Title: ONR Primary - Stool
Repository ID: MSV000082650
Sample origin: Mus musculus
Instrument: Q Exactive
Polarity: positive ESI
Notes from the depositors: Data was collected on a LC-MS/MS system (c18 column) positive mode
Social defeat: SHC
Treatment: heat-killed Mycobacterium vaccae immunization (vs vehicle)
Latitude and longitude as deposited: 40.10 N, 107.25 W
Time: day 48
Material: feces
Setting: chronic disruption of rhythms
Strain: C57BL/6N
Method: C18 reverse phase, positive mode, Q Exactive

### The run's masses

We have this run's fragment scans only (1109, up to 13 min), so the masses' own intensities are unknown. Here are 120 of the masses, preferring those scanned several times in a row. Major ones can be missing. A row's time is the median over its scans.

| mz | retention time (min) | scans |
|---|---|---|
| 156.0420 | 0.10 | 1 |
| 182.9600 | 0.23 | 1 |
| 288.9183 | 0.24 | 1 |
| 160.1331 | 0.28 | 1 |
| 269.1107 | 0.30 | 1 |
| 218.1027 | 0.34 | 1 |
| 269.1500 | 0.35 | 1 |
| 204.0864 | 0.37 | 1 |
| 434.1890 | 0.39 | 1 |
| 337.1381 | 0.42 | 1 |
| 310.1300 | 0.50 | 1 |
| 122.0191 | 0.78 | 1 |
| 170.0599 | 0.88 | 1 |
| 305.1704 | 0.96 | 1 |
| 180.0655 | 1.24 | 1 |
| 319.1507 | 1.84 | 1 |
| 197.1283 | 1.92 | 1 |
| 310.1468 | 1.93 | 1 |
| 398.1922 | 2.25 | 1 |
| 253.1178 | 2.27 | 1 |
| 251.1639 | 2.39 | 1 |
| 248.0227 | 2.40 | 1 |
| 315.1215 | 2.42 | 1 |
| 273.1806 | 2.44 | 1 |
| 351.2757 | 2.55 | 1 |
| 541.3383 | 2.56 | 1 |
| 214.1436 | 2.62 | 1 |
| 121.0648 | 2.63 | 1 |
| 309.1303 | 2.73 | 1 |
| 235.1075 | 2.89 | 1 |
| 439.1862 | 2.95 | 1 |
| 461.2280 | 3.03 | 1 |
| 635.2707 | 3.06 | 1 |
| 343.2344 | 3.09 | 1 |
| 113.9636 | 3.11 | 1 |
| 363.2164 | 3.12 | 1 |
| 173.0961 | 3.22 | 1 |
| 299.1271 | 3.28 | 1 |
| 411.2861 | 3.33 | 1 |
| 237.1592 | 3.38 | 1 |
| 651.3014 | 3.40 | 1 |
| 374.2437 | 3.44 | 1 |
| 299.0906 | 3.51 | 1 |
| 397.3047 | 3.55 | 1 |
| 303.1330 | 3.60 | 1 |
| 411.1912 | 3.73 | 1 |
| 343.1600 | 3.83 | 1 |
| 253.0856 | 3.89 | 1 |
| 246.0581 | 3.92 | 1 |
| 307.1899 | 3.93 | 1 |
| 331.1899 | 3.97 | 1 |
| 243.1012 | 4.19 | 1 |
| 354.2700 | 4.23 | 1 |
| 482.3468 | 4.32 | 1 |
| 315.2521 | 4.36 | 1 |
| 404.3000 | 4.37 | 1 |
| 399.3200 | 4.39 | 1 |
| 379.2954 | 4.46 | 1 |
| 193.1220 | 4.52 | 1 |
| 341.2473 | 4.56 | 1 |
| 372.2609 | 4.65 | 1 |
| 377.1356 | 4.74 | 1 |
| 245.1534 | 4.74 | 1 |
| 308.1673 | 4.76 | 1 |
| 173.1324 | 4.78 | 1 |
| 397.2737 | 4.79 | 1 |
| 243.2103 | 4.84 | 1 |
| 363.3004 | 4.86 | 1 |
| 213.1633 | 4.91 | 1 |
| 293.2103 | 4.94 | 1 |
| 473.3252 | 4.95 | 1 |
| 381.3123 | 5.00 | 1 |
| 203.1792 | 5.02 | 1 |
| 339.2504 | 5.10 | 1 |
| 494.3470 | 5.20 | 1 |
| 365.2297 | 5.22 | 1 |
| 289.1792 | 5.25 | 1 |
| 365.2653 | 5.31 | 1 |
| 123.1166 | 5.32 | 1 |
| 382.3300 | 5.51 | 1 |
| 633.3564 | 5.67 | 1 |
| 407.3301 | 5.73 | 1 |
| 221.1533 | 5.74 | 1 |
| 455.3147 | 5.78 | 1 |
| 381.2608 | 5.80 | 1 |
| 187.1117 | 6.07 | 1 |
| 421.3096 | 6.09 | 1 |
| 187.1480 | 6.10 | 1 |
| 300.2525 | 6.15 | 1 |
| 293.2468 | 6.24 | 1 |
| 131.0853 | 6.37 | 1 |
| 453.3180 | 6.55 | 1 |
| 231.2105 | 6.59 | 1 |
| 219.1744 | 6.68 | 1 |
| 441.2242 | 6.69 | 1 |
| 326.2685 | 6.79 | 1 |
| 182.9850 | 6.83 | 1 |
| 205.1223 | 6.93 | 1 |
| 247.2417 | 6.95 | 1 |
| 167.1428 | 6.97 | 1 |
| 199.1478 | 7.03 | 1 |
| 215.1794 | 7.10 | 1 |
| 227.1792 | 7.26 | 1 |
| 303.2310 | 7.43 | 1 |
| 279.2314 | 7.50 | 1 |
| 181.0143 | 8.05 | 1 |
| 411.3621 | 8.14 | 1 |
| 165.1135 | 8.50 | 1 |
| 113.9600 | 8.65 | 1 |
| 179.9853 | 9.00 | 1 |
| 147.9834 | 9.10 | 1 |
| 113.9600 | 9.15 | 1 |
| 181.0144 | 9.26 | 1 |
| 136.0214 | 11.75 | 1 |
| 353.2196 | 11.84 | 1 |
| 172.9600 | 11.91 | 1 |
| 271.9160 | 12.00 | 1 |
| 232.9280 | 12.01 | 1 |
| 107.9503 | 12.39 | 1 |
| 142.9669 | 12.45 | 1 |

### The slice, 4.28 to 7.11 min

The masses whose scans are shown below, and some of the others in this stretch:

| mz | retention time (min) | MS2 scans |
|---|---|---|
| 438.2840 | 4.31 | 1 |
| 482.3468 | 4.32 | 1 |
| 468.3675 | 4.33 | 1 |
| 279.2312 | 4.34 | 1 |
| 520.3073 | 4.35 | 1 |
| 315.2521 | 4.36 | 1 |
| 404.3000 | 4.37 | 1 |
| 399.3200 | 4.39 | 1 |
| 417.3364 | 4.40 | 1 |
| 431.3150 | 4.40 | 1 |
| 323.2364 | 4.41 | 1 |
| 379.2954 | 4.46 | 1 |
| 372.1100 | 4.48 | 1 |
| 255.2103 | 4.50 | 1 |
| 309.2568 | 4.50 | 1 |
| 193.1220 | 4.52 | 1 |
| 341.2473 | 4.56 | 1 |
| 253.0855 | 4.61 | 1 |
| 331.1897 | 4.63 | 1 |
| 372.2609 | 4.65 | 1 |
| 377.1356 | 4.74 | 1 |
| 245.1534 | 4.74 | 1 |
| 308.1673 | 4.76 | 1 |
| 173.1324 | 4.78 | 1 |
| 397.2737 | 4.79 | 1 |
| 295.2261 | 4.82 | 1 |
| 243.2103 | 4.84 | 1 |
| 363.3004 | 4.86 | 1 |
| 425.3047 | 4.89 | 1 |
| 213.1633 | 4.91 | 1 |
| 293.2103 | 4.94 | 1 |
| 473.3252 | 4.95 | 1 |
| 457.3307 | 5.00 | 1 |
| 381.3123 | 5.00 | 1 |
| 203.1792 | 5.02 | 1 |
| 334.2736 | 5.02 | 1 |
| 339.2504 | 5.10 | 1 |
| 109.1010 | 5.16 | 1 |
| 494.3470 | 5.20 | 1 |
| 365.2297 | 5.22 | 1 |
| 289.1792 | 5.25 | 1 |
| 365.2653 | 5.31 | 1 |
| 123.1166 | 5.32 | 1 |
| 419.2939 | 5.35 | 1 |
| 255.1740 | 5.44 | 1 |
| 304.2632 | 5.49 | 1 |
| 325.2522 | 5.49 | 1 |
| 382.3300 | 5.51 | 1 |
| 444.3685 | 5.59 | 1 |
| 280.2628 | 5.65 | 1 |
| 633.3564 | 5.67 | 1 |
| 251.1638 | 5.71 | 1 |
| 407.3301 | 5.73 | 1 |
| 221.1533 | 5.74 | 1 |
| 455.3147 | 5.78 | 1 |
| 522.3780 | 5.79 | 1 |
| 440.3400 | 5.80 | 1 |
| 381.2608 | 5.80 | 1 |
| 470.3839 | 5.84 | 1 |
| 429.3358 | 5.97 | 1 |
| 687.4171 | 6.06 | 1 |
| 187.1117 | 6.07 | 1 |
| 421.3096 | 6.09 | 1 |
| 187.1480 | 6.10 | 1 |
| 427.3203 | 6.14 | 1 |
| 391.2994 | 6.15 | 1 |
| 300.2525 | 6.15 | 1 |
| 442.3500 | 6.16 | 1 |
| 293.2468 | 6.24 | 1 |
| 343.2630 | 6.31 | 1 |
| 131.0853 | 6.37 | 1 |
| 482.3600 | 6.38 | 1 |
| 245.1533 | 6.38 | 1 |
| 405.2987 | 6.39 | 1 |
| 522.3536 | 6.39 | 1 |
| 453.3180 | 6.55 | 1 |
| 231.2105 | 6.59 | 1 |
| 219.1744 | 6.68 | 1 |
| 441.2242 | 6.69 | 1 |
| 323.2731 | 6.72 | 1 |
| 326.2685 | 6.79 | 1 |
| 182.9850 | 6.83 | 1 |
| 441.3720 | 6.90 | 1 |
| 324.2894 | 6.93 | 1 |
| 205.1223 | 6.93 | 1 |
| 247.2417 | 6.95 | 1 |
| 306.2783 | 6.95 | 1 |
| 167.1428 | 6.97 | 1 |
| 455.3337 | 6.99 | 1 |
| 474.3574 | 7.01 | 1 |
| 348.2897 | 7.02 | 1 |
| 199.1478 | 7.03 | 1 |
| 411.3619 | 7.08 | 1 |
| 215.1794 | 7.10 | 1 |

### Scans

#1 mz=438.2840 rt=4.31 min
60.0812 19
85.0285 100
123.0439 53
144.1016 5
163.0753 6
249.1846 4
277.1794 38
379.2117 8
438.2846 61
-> Level 3: CAR 17:4;O2 | C24H39NO6 | [M+H]+. Only the carbons, unsaturation and extra oxygens of the chain are known.
Peaks:
  m/z 60.0812 C3H10N+
  m/z 85.0285 C4H5O2+
  m/z 123.0439 C7H7O2+
  m/z 144.1016 C7H14NO2+
  m/z 163.0753 C10H11O2+
  m/z 249.1846 C16H25O2+
  m/z 277.1794 C17H25O3+
  m/z 379.2117 C21H31O6+ (loss of C3H9N)
  m/z 438.2846 C24H40NO6+ precursor

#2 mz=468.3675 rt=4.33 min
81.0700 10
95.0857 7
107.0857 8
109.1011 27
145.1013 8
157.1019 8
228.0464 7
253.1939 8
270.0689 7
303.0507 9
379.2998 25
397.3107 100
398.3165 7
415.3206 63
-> [M+NH4]+ of C27H46O5. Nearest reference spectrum trihydroxycholestanoic acid, CC(CCCC(C)C1CCC2C3C(O)CC4CC(O)CCC4(C)C3CC(O)C12C)C(=O)O; the fit is partial, so an isomer is as likely. Class: Lipids and lipid-like molecules > Steroids and steroid derivatives.
Peaks:
  m/z 81.0700 C6H9+
  m/z 95.0857 C7H11+
  m/z 107.0857 C8H11+
  m/z 109.1011 C8H13+
  m/z 145.1013 C11H13+
  m/z 157.1019 C12H13+
  m/z 253.1939 C19H25+
  m/z 379.2998 C27H39O+
  m/z 397.3107 C27H41O2+
  m/z 415.3206 C27H43O3+ (loss of 2 H2O + NH3)

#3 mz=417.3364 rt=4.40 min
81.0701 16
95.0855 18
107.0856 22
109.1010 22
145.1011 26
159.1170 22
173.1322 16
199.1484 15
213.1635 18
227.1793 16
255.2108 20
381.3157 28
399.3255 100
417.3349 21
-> Ion formula C27H45O3+; adduct and structure open. Class: Steroids and steroid derivatives.
Peaks:
  m/z 81.0701 C6H9+
  m/z 95.0855 C7H11+
  m/z 107.0856 C8H11+
  m/z 109.1010 C8H13+
  m/z 145.1011 C11H13+
  m/z 159.1170 C12H15+
  m/z 173.1322 C13H17+
  m/z 199.1484 C15H19+
  m/z 213.1635 C16H21+
  m/z 227.1793 C17H23+
  m/z 255.2108 C19H27+
  m/z 381.3157 C27H41O+ (loss of 2 H2O)
  m/z 399.3255 C27H43O2+ (loss of H2O)
  m/z 417.3349 C27H45O3+ precursor

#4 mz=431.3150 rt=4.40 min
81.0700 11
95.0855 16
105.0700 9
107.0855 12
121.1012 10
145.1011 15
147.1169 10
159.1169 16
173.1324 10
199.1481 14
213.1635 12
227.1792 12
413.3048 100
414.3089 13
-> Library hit: CC(CCCC(CO)C(=O)O)C1CCC2C3C(O)CC4CC(O)CCC4(C)C3CC(O)C12C; C27H46O6; [M+H-2H2O]+. Isomers are not excluded.
Peaks:
  m/z 95.0855 C7H11+
  m/z 105.0700 C8H9+
  m/z 107.0855 C8H11+
  m/z 121.1012 C9H13+
  m/z 145.1011 C11H13+
  m/z 147.1169 C11H15+
  m/z 159.1169 C12H15+
  m/z 173.1324 C13H17+
  m/z 199.1481 C15H19+
  m/z 213.1635 C16H21+
  m/z 227.1792 C17H23+
  m/z 413.3048 C27H41O3+ (loss of H2O)

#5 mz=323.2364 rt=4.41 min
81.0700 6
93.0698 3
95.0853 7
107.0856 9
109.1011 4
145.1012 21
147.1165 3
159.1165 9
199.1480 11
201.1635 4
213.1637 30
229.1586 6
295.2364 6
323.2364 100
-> Ion formula C23H31O+; adduct and structure open.
Peaks:
  m/z 81.0700 C6H9+
  m/z 93.0698 C7H9+
  m/z 95.0853 C7H11+
  m/z 107.0856 C8H11+
  m/z 109.1011 C8H13+
  m/z 145.1012 C11H13+
  m/z 147.1165 C11H15+
  m/z 159.1165 C12H15+
  m/z 199.1480 C15H19+
  m/z 201.1635 C15H21+
  m/z 213.1637 C16H21+
  m/z 229.1586 C16H21O+ (loss of C7H10)
  m/z 323.2364 C23H31O+ precursor

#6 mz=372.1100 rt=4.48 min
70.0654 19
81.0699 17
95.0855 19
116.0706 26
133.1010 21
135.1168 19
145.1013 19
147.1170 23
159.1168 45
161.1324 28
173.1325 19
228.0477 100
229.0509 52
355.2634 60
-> Low-mass fragments fit 173.1325 C13H17+, 161.1324 C12H17+, 159.1168 C12H15+, 147.1170 C11H15+, 145.1013 C11H13+, 135.1168 C10H15+, 133.1010 C10H13+, 116.0706 C5H10NO2+, 95.0855 C7H11+, 81.0699 C6H9+, 70.0654 C4H8N+. Possible markers: 70.0654 (proline immonium).

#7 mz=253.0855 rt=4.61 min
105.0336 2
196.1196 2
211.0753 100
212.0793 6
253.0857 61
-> Likely formula C16H12O3 ([M+H]+, ion C16H13O3+).
Peaks:
  m/z 211.0753 C14H11O2+ (loss of C2H2O)
  m/z 253.0857 C16H13O3+ precursor

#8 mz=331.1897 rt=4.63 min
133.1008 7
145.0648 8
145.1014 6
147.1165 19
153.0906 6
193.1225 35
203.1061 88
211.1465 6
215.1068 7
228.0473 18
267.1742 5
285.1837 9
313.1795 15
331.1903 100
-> Ion formula C20H27O4+; adduct and structure open. A better scan would help confirm this.
Peaks:
  m/z 133.1008 C10H13+
  m/z 145.0648 C10H9O+
  m/z 145.1014 C11H13+
  m/z 147.1165 C11H15+
  m/z 153.0906 C9H13O2+
  m/z 193.1225 C12H17O2+
  m/z 203.1061 C13H15O2+
  m/z 215.1068 C14H15O2+
  m/z 267.1742 C19H23O+ (loss of CH2O2 + H2O)
  m/z 285.1837 C19H25O2+ (loss of CH2O2)
  m/z 313.1795 C20H25O3+ (loss of H2O)
  m/z 331.1903 C20H27O4+ precursor

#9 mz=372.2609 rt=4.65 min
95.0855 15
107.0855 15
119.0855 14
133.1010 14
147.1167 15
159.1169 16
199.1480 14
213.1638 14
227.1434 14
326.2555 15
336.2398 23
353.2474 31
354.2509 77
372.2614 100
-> Ion formula C24H35O3+; adduct and structure open. What was isolated is the M+1 isotope of that ion.

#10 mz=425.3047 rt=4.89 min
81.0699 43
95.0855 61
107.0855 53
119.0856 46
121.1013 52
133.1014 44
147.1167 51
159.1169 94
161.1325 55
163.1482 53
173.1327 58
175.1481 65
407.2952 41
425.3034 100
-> Level 3: related to the [M+H]+ ion of 3-Hydroxy-11-ursen-28,13-olide, CC1CCC23CCC4(C)C5(C)CCC6C(C)(C)C(O)CCC6(C)C5C=CC4(OC2=O)C3C1C, with -C2H6 (-30.0470 Da). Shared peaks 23, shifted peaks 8. That gives C28H40O3 ([M+H]+). The scaffold is a hypothesis.
Peaks:
  m/z 81.0699 C6H9+
  m/z 95.0855 C7H11+
  m/z 107.0855 C8H11+
  m/z 119.0856 C9H11+
  m/z 121.1013 C9H13+
  m/z 133.1014 C10H13+
  m/z 147.1167 C11H15+
  m/z 159.1169 C12H15+
  m/z 161.1325 C12H17+
  m/z 163.1482 C12H19+
  m/z 173.1327 C13H17+
  m/z 175.1481 C13H19+
  m/z 407.2952 C28H39O2+ (loss of H2O)
  m/z 425.3034 C28H41O3+ precursor

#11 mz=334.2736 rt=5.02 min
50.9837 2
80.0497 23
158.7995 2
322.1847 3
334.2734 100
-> Ion formula C21H36NO2+; adduct and structure open.
Peaks:
  m/z 80.0497 C5H6N+
  m/z 334.2734 C21H36NO2+ precursor

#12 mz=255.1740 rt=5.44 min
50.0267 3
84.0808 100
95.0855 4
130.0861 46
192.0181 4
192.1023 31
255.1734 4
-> Unknown.

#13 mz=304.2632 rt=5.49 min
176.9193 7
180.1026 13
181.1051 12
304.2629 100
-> Best ion formula, uncertain: C20H34NO+.

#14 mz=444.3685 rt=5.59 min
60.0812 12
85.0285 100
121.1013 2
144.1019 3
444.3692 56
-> CAR 18:0;O, C25H49NO5, [M+H]+; acylcarnitine by its class-specific fragments. Only the carbons, unsaturation and extra oxygens of the chain are known.
Peaks:
  m/z 60.0812 C3H10N+
  m/z 85.0285 C4H5O2+
  m/z 444.3692 C25H50NO5+ precursor

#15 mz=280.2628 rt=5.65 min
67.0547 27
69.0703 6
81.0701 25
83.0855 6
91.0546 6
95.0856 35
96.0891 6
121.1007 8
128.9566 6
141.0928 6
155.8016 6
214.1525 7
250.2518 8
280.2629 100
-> Ion formula C18H34NO+; adduct and structure open.
Peaks:
  m/z 67.0547 C5H7+
  m/z 69.0703 C5H9+
  m/z 81.0701 C6H9+
  m/z 83.0855 C6H11+
  m/z 91.0546 C7H7+
  m/z 95.0856 C7H11+
  m/z 121.1007 C9H13+
  m/z 250.2518 C17H32N+ (loss of CH2O)
  m/z 280.2629 C18H34NO+ precursor

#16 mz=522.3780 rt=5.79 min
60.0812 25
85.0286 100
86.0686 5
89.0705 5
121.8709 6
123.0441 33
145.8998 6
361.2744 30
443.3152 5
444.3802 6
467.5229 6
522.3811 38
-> Likely formula C30H51NO6 ([M+H]+, ion C30H52NO6+). Class: Fatty Acyls.
Ranked candidates for C30H51NO6 [M+H]+:
  C[N+](C)(C)CC(CC(=O)[O-])OC(=O)CCCCCCCCCCCCCCCCc1cc(O)cc(O)c1 (in silico) (18%)
  CC(CCCCCCCCCCCCCCc1cc(O)cc(O)c1)C(=O)OC(CC(=O)[O-])C[N+](C)(C)C (in silico) (3%)
  something else (79%)
Peaks:
  m/z 60.0812 C3H10N+
  m/z 85.0286 C4H5O2+
  m/z 123.0441 C7H7O2+
  m/z 361.2744 C23H37O3+
  m/z 443.3152 C28H43O4+
  m/z 522.3811 C30H52NO6+ precursor

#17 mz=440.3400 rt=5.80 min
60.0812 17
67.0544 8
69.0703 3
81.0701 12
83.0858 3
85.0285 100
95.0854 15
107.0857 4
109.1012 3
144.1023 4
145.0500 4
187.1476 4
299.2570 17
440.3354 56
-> Low-mass fragments fit 95.0854 C7H11+, 85.0285 C4H5O2+, 81.0701 C6H9+, 67.0544 C5H7+, 60.0812 C3H10N+. Possible markers: 85.0285 (the acylcarnitine marker).

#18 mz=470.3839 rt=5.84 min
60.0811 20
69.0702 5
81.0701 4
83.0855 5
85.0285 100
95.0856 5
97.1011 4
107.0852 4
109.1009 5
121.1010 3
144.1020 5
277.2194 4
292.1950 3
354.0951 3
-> acylcarnitine; CAR 20:1;O; C27H51NO5; [M+H]+.
Peaks:
  m/z 60.0811 C3H10N+
  m/z 69.0702 C5H9+
  m/z 83.0855 C6H11+
  m/z 85.0285 C4H5O2+
  m/z 95.0856 C7H11+
  m/z 97.1011 C7H13+
  m/z 107.0852 C8H11+
  m/z 109.1009 C8H13+
  m/z 144.1020 C7H14NO2+

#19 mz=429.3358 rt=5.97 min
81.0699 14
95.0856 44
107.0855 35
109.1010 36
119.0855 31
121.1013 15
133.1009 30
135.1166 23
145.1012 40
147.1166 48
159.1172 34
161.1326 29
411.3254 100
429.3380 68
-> Ion formula C28H45O3+; adduct and structure open.
Peaks:
  m/z 81.0699 C6H9+
  m/z 95.0856 C7H11+
  m/z 107.0855 C8H11+
  m/z 109.1010 C8H13+
  m/z 119.0855 C9H11+
  m/z 121.1013 C9H13+
  m/z 133.1009 C10H13+
  m/z 135.1166 C10H15+
  m/z 145.1012 C11H13+
  m/z 147.1166 C11H15+
  m/z 159.1172 C12H15+
  m/z 161.1326 C12H17+
  m/z 411.3254 C28H43O2+ (loss of H2O)
  m/z 429.3380 C28H45O3+ precursor

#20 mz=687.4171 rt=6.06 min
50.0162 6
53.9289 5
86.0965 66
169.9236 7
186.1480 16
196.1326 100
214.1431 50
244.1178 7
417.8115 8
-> Likely formula C33H55N3O11 ([M+NH4]+, ion C33H59N4O11+). Class: Peptidomimetics.
Ranked candidates for C33H55N3O11 [M+NH4]+:
  CC(C)C1OC(=O)C(C(C)C)N(C)C(=O)C(C(C)C)OC(=O)C(C(C)C(=O)O)N(C)C(=O)C(C(C)C)OC(=O)C(C(C)C)N(C)C1=O (in silico) (20%)
  CC(C)C1OC(=O)C(C(C)C)N(C)C(=O)C(C(C)C)OC(=O)C(C(C)C)N(C)C(=O)C(C(C)C(=O)O)OC(=O)C(C(C)C)N(C)C1=O (in silico) (3%)
  something else (77%)
Peaks:
  m/z 86.0965 C5H12N+
  m/z 186.1480 C10H20NO2+
  m/z 196.1326 C11H18NO2+
  m/z 214.1431 C11H20NO3+
  m/z 244.1178 C11H18NO5+

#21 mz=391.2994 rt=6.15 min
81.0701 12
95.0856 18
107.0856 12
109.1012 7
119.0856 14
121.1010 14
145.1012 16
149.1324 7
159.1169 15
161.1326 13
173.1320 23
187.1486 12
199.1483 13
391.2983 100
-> Best ion formula, uncertain: C28H39O+.
Peaks:
  m/z 81.0701 C6H9+
  m/z 95.0856 C7H11+
  m/z 107.0856 C8H11+
  m/z 109.1012 C8H13+
  m/z 119.0856 C9H11+
  m/z 121.1010 C9H13+
  m/z 145.1012 C11H13+
  m/z 149.1324 C11H17+
  m/z 159.1169 C12H15+
  m/z 161.1326 C12H17+
  m/z 173.1320 C13H17+
  m/z 187.1486 C14H19+
  m/z 199.1483 C15H19+
  m/z 391.2983 C28H39O+ precursor

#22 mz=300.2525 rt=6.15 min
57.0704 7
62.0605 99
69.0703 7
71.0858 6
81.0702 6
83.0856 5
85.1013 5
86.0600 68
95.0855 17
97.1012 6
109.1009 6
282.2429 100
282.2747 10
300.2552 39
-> Likely formula C17H33NO3 ([M+H]+, ion C17H34NO3+).
Ranked candidates for C17H33NO3 [M+H]+:
  CCCCCCCCCCCCC(=O)CC(=O)NCCO (in silico) (6%)
  2-[methyl(tetradecanoyl)amino]acetic acid, CCCCCCCCCCCCCC(=O)N(C)CC(=O)O (3%)
  CCCCC(=O)CCCCCCCCCC(=O)NCCO (in silico) (3%)
  something else (88%)
Peaks:
  m/z 57.0704 C4H9+
  m/z 62.0605 C2H8NO+
  m/z 69.0703 C5H9+
  m/z 71.0858 C5H11+
  m/z 81.0702 C6H9+
  m/z 83.0856 C6H11+
  m/z 85.1013 C6H13+
  m/z 86.0600 C4H8NO+
  m/z 95.0855 C7H11+
  m/z 97.1012 C7H13+
  m/z 109.1009 C8H13+
  m/z 282.2429 C17H32NO2+ (loss of H2O)
  m/z 300.2552 C17H34NO3+ precursor

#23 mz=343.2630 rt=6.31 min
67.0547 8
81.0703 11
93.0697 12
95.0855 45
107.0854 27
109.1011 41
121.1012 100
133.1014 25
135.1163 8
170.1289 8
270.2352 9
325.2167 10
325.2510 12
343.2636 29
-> Best ion formula, uncertain: C23H35O2+.
Peaks:
  m/z 67.0547 C5H7+
  m/z 81.0703 C6H9+
  m/z 93.0697 C7H9+
  m/z 95.0855 C7H11+
  m/z 107.0854 C8H11+
  m/z 109.1011 C8H13+
  m/z 121.1012 C9H13+
  m/z 133.1014 C10H13+
  m/z 135.1163 C10H15+
  m/z 325.2510 C23H33O+ (loss of H2O)
  m/z 343.2636 C23H35O2+ precursor

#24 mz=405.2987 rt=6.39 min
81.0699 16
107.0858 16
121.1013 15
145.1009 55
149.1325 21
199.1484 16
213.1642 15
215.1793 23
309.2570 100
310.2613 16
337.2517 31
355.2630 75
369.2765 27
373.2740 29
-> Putatively methyl (3alpha)-3-hydroxy-12-oxocholan-24-oate (C25H40O4, [M+H]+): COC(=O)CCC(C)C1CCC2C3CCC4CC(O)CCC4(C)C3CC(=O)C12C.
Peaks:
  m/z 81.0699 C6H9+
  m/z 107.0858 C8H11+
  m/z 121.1013 C9H13+
  m/z 145.1009 C11H13+
  m/z 149.1325 C11H17+
  m/z 199.1484 C15H19+
  m/z 213.1642 C16H21+
  m/z 215.1793 C16H23+
  m/z 309.2570 C23H33+
  m/z 337.2517 C24H33O+
  m/z 355.2630 C24H35O2+
  m/z 373.2740 C24H37O3+ (loss of CH4O)

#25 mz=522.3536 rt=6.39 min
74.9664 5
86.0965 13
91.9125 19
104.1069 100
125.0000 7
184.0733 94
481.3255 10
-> [M+H]+ of LPC 18:1, C26H52NO7P (rule-based lipid annotation). The chain is known only by its carbons and double bonds.
Peaks:
  m/z 86.0965 C5H12N+
  m/z 104.1069 C5H14NO+
  m/z 125.0000 C2H6O4P+
  m/z 184.0733 C5H15NO4P+

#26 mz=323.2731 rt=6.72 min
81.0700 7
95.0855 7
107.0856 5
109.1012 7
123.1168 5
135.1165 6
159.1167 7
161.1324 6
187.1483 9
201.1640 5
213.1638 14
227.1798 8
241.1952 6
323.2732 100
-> Ion formula C24H35+; adduct and structure open.
Peaks:
  m/z 81.0700 C6H9+
  m/z 95.0855 C7H11+
  m/z 107.0856 C8H11+
  m/z 109.1012 C8H13+
  m/z 123.1168 C9H15+
  m/z 135.1165 C10H15+
  m/z 159.1167 C12H15+
  m/z 161.1324 C12H17+
  m/z 187.1483 C14H19+
  m/z 201.1640 C15H21+
  m/z 213.1638 C16H21+
  m/z 227.1798 C17H23+ (loss of C7H12)
  m/z 241.1952 C18H25+ (loss of C6H10)
  m/z 323.2732 C24H35+ precursor

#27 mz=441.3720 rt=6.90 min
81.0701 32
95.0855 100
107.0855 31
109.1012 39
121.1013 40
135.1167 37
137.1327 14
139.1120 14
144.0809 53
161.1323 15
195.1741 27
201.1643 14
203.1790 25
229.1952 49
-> Likely formula C30H48O2 ([M+H]+, ion C30H49O2+). Class: Prenol lipids.
Ranked candidates:
  Soyaspongenol C, CC1(C)C=CC2(C)CCC3(C)C(=CCC4C5(C)CCC(O)C(C)(CO)C5CCC43C)C2C1 as [M+H]+ (20%)
  soyasapogenol B, CC1(C)CC(O)C2(C)CCC3(C)C(=CCC4C5(C)CCC(O)C(C)(CO)C5CCC43C)C2C1 as [M+H-H2O]+ (8%)
  CC1C(=O)CCC2C1(C)CCC1C2(C)CCC2(C)C3CC(C)(CO)CCC3(CO)CCC12C as [M+H-H2O]+ (3%)
  something else (69%)
Peaks:
  m/z 81.0701 C6H9+
  m/z 95.0855 C7H11+
  m/z 107.0855 C8H11+
  m/z 109.1012 C8H13+
  m/z 121.1013 C9H13+
  m/z 135.1167 C10H15+
  m/z 137.1327 C10H17+
  m/z 139.1120 C9H15O+
  m/z 161.1323 C12H17+
  m/z 195.1741 C13H23O+
  m/z 201.1643 C15H21+
  m/z 203.1790 C15H23+
  m/z 229.1952 C17H25+

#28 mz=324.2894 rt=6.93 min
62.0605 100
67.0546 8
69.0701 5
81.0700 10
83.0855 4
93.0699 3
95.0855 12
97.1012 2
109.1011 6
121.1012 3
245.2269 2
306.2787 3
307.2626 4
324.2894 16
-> Lipid NAE 18:2 (C20H37NO2, [M+H]+); chains and positions are not fixed.
Peaks:
  m/z 62.0605 C2H8NO+
  m/z 67.0546 C5H7+
  m/z 69.0701 C5H9+
  m/z 81.0700 C6H9+
  m/z 95.0855 C7H11+
  m/z 109.1011 C8H13+
  m/z 307.2626 C20H35O2+ (loss of NH3)
  m/z 324.2894 C20H38NO2+ precursor

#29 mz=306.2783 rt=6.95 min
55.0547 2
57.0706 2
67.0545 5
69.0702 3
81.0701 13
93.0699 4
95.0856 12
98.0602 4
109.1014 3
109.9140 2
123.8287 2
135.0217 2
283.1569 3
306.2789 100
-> Comes out with scan 28, and the two masses fit one molecule, C20H37NO2, as [M+H]+ there and [M+H-H2O]+ here. That would make the ion C20H36NO+.
Peaks:
  m/z 55.0547 C4H7+
  m/z 57.0706 C4H9+
  m/z 67.0545 C5H7+
  m/z 69.0702 C5H9+
  m/z 81.0701 C6H9+
  m/z 93.0699 C7H9+
  m/z 95.0856 C7H11+
  m/z 98.0602 C5H8NO+
  m/z 109.1014 C8H13+
  m/z 306.2789 C20H36NO+ precursor

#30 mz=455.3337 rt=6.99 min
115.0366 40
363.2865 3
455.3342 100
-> Likely formula C24H48O6 ([M+Na]+, ion C24H48NaO6+).
Peaks:
  m/z 115.0366 C3H8NaO3+
  m/z 363.2865 C21H40NaO3+ (loss of C3H8O3)
  m/z 455.3342 C24H48NaO6+ precursor

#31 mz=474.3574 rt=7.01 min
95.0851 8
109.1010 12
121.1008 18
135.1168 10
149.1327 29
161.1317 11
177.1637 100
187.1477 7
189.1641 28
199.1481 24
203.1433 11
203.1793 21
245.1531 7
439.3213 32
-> Likely formula C29H44O4 ([M+NH4]+, ion C29H48NO4+).
Ranked candidates for C29H44O4 [M+NH4]+:
  CC(C)=CCCC1=C2C(CC3(C)C2CC(O)C2C4(C)CCC(O)C(C)C4CCC23C)OC1=O (18%)
  CC12CCC(C(=O)O)CC1C1=CC(=O)C3C4(C)CCC(O)C(C)(C)C4CCC3(C)C1(C)CC2 (5%)
  something else (77%)
Peaks:
  m/z 95.0851 C7H11+
  m/z 109.1010 C8H13+
  m/z 121.1008 C9H13+
  m/z 135.1168 C10H15+
  m/z 149.1327 C11H17+
  m/z 161.1317 C12H17+
  m/z 177.1637 C13H21+
  m/z 187.1477 C14H19+
  m/z 189.1641 C14H21+
  m/z 199.1481 C15H19+
  m/z 203.1433 C14H19O+
  m/z 203.1793 C15H23+
  m/z 245.1531 C16H21O2+
  m/z 439.3213 C29H43O3+ (loss of H2O + NH3)

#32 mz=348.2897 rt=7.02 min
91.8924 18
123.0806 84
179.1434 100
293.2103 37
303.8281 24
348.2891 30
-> Ion formula C22H38NO2+; adduct and structure open.
Peaks:
  m/z 123.0806 C8H11O+
  m/z 179.1434 C12H19O+
  m/z 348.2891 C22H38NO2+ precursor

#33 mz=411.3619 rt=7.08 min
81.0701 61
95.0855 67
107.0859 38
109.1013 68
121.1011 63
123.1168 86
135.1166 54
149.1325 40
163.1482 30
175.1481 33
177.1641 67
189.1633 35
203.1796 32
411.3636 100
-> Level 3: related to the [M+H]+ ion of 17(21)-Hopen-6-one, CC(C)C1=C2CCC3(C)C(CCC4C5(C)CCCC(C)(C)C5C(=O)CC43C)C2(C)CC1, with -CH2 (-14.0157 Da). 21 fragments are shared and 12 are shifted. Formula C29H46O, [M+H]+. Suggests one CH2 fewer (demethylated form or lower homolog). The link is tentative.
Peaks:
  m/z 81.0701 C6H9+
  m/z 95.0855 C7H11+
  m/z 107.0859 C8H11+
  m/z 109.1013 C8H13+
  m/z 121.1011 C9H13+
  m/z 123.1168 C9H15+
  m/z 135.1166 C10H15+
  m/z 149.1325 C11H17+
  m/z 163.1482 C12H19+
  m/z 175.1481 C13H19+
  m/z 177.1641 C13H21+
  m/z 189.1633 C14H21+
  m/z 203.1796 C15H23+
  m/z 411.3636 C29H47O+ precursor

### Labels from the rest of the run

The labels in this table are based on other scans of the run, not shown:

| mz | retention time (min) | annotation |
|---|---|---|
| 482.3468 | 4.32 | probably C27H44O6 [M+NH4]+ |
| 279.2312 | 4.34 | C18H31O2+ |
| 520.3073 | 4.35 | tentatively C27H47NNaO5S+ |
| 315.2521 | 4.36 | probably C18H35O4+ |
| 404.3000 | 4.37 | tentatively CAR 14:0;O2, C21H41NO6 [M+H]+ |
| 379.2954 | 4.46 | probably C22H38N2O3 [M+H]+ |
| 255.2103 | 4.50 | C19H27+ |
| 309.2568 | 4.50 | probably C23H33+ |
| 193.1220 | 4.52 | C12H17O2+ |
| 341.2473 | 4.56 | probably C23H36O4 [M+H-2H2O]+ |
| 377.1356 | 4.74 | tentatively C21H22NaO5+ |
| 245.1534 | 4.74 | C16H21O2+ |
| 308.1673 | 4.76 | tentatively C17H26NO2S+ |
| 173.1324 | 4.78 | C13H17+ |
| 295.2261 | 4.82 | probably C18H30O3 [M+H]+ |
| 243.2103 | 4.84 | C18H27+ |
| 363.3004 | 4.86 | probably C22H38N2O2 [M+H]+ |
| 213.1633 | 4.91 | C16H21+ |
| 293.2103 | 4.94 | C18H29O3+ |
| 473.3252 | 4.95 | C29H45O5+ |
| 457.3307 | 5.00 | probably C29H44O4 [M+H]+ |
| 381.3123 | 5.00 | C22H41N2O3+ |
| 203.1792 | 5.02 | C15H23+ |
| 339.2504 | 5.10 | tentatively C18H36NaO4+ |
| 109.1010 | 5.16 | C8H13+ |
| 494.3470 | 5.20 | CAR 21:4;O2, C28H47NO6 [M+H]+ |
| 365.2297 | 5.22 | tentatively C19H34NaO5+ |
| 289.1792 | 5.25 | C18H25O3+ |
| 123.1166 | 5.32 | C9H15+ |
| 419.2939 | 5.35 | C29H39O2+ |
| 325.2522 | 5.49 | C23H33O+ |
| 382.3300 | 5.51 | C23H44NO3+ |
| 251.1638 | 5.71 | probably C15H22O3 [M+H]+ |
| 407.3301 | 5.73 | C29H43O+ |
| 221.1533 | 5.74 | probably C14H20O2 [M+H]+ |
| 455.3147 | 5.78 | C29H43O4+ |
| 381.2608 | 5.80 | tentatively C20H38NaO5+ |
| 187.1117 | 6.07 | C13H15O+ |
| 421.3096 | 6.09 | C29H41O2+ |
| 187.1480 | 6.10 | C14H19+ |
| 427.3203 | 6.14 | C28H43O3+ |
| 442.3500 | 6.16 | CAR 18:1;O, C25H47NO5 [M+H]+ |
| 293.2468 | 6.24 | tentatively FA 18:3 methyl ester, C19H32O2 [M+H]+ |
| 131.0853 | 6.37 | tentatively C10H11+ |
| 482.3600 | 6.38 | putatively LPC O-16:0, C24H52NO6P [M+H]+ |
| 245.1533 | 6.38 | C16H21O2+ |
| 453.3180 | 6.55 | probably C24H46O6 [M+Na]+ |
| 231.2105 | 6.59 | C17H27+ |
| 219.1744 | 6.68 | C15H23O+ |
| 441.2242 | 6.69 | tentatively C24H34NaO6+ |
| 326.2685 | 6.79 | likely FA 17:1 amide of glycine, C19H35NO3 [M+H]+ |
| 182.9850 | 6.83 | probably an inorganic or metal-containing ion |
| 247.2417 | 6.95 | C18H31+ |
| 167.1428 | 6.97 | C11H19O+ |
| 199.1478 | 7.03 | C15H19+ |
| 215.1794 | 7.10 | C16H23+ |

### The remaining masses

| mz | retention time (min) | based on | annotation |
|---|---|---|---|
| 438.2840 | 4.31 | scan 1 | CAR 17:4;O2, C24H39NO6 [M+H]+ |
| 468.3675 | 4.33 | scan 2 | tentatively trihydroxycholestanoic acid or an isomer, C27H46O5 [M+NH4]+ |
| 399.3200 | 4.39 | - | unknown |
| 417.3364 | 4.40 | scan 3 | C27H45O3+ |
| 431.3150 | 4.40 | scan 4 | putatively CC(CCCC(CO)C(=O)O)C1CCC2C3C(O)CC4CC(O)CCC4(C)C3CC(O)C12C, C27H46O6 [M+H-2H2O]+ |
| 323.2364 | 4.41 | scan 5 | C23H31O+ |
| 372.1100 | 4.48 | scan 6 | unknown |
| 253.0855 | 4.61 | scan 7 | probably C16H12O3 [M+H]+ |
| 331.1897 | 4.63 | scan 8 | probably C20H27O4+ |
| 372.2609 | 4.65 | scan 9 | perhaps an isotope peak of C24H35O3+ |
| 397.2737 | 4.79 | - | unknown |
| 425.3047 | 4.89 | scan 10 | probably C28H40O3 [M+H]+ |
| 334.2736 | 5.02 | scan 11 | C21H36NO2+ |
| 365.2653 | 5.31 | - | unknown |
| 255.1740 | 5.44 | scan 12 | unknown |
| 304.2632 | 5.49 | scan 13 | tentatively C20H34NO+ |
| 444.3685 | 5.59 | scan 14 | CAR 18:0;O, C25H49NO5 [M+H]+ |
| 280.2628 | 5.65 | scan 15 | C18H34NO+ |
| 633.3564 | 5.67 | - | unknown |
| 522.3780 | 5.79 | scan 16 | probably C30H51NO6 [M+H]+ |
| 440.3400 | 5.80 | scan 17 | unknown |
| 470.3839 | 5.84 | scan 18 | CAR 20:1;O, C27H51NO5 [M+H]+ |
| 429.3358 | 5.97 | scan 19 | C28H45O3+ |
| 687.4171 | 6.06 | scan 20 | probably C33H55N3O11 [M+NH4]+ |
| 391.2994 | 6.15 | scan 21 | tentatively C28H39O+ |
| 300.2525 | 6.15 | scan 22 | probably C17H33NO3 [M+H]+ |
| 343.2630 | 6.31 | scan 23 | tentatively C23H35O2+ |
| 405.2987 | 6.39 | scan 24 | putatively methyl (3alpha)-3-hydroxy-12-oxocholan-24-oate, C25H40O4 [M+H]+ |
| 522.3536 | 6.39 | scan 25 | LPC 18:1, C26H52NO7P [M+H]+ |
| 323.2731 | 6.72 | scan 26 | C24H35+ |
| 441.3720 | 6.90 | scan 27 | probably C30H48O2 [M+H]+ |
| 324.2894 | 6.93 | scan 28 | NAE 18:2, C20H37NO2 [M+H]+ |
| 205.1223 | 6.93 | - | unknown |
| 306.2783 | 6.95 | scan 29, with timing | probably [M+H-H2O]+ of the molecule that gives 324.2894 (NAE 18:2) |
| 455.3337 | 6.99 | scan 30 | probably C24H48O6 [M+Na]+ |
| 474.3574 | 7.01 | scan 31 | probably C29H44O4 [M+NH4]+ |
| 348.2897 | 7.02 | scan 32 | C22H38NO2+ |
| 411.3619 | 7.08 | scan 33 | probably C29H46O [M+H]+ |

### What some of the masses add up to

- At 6.93 min, 2 masses probably come from one molecule, NAE 18:2 (C20H37NO2): 324.2894 [M+H]+ and 306.2783 [M+H-H2O]+.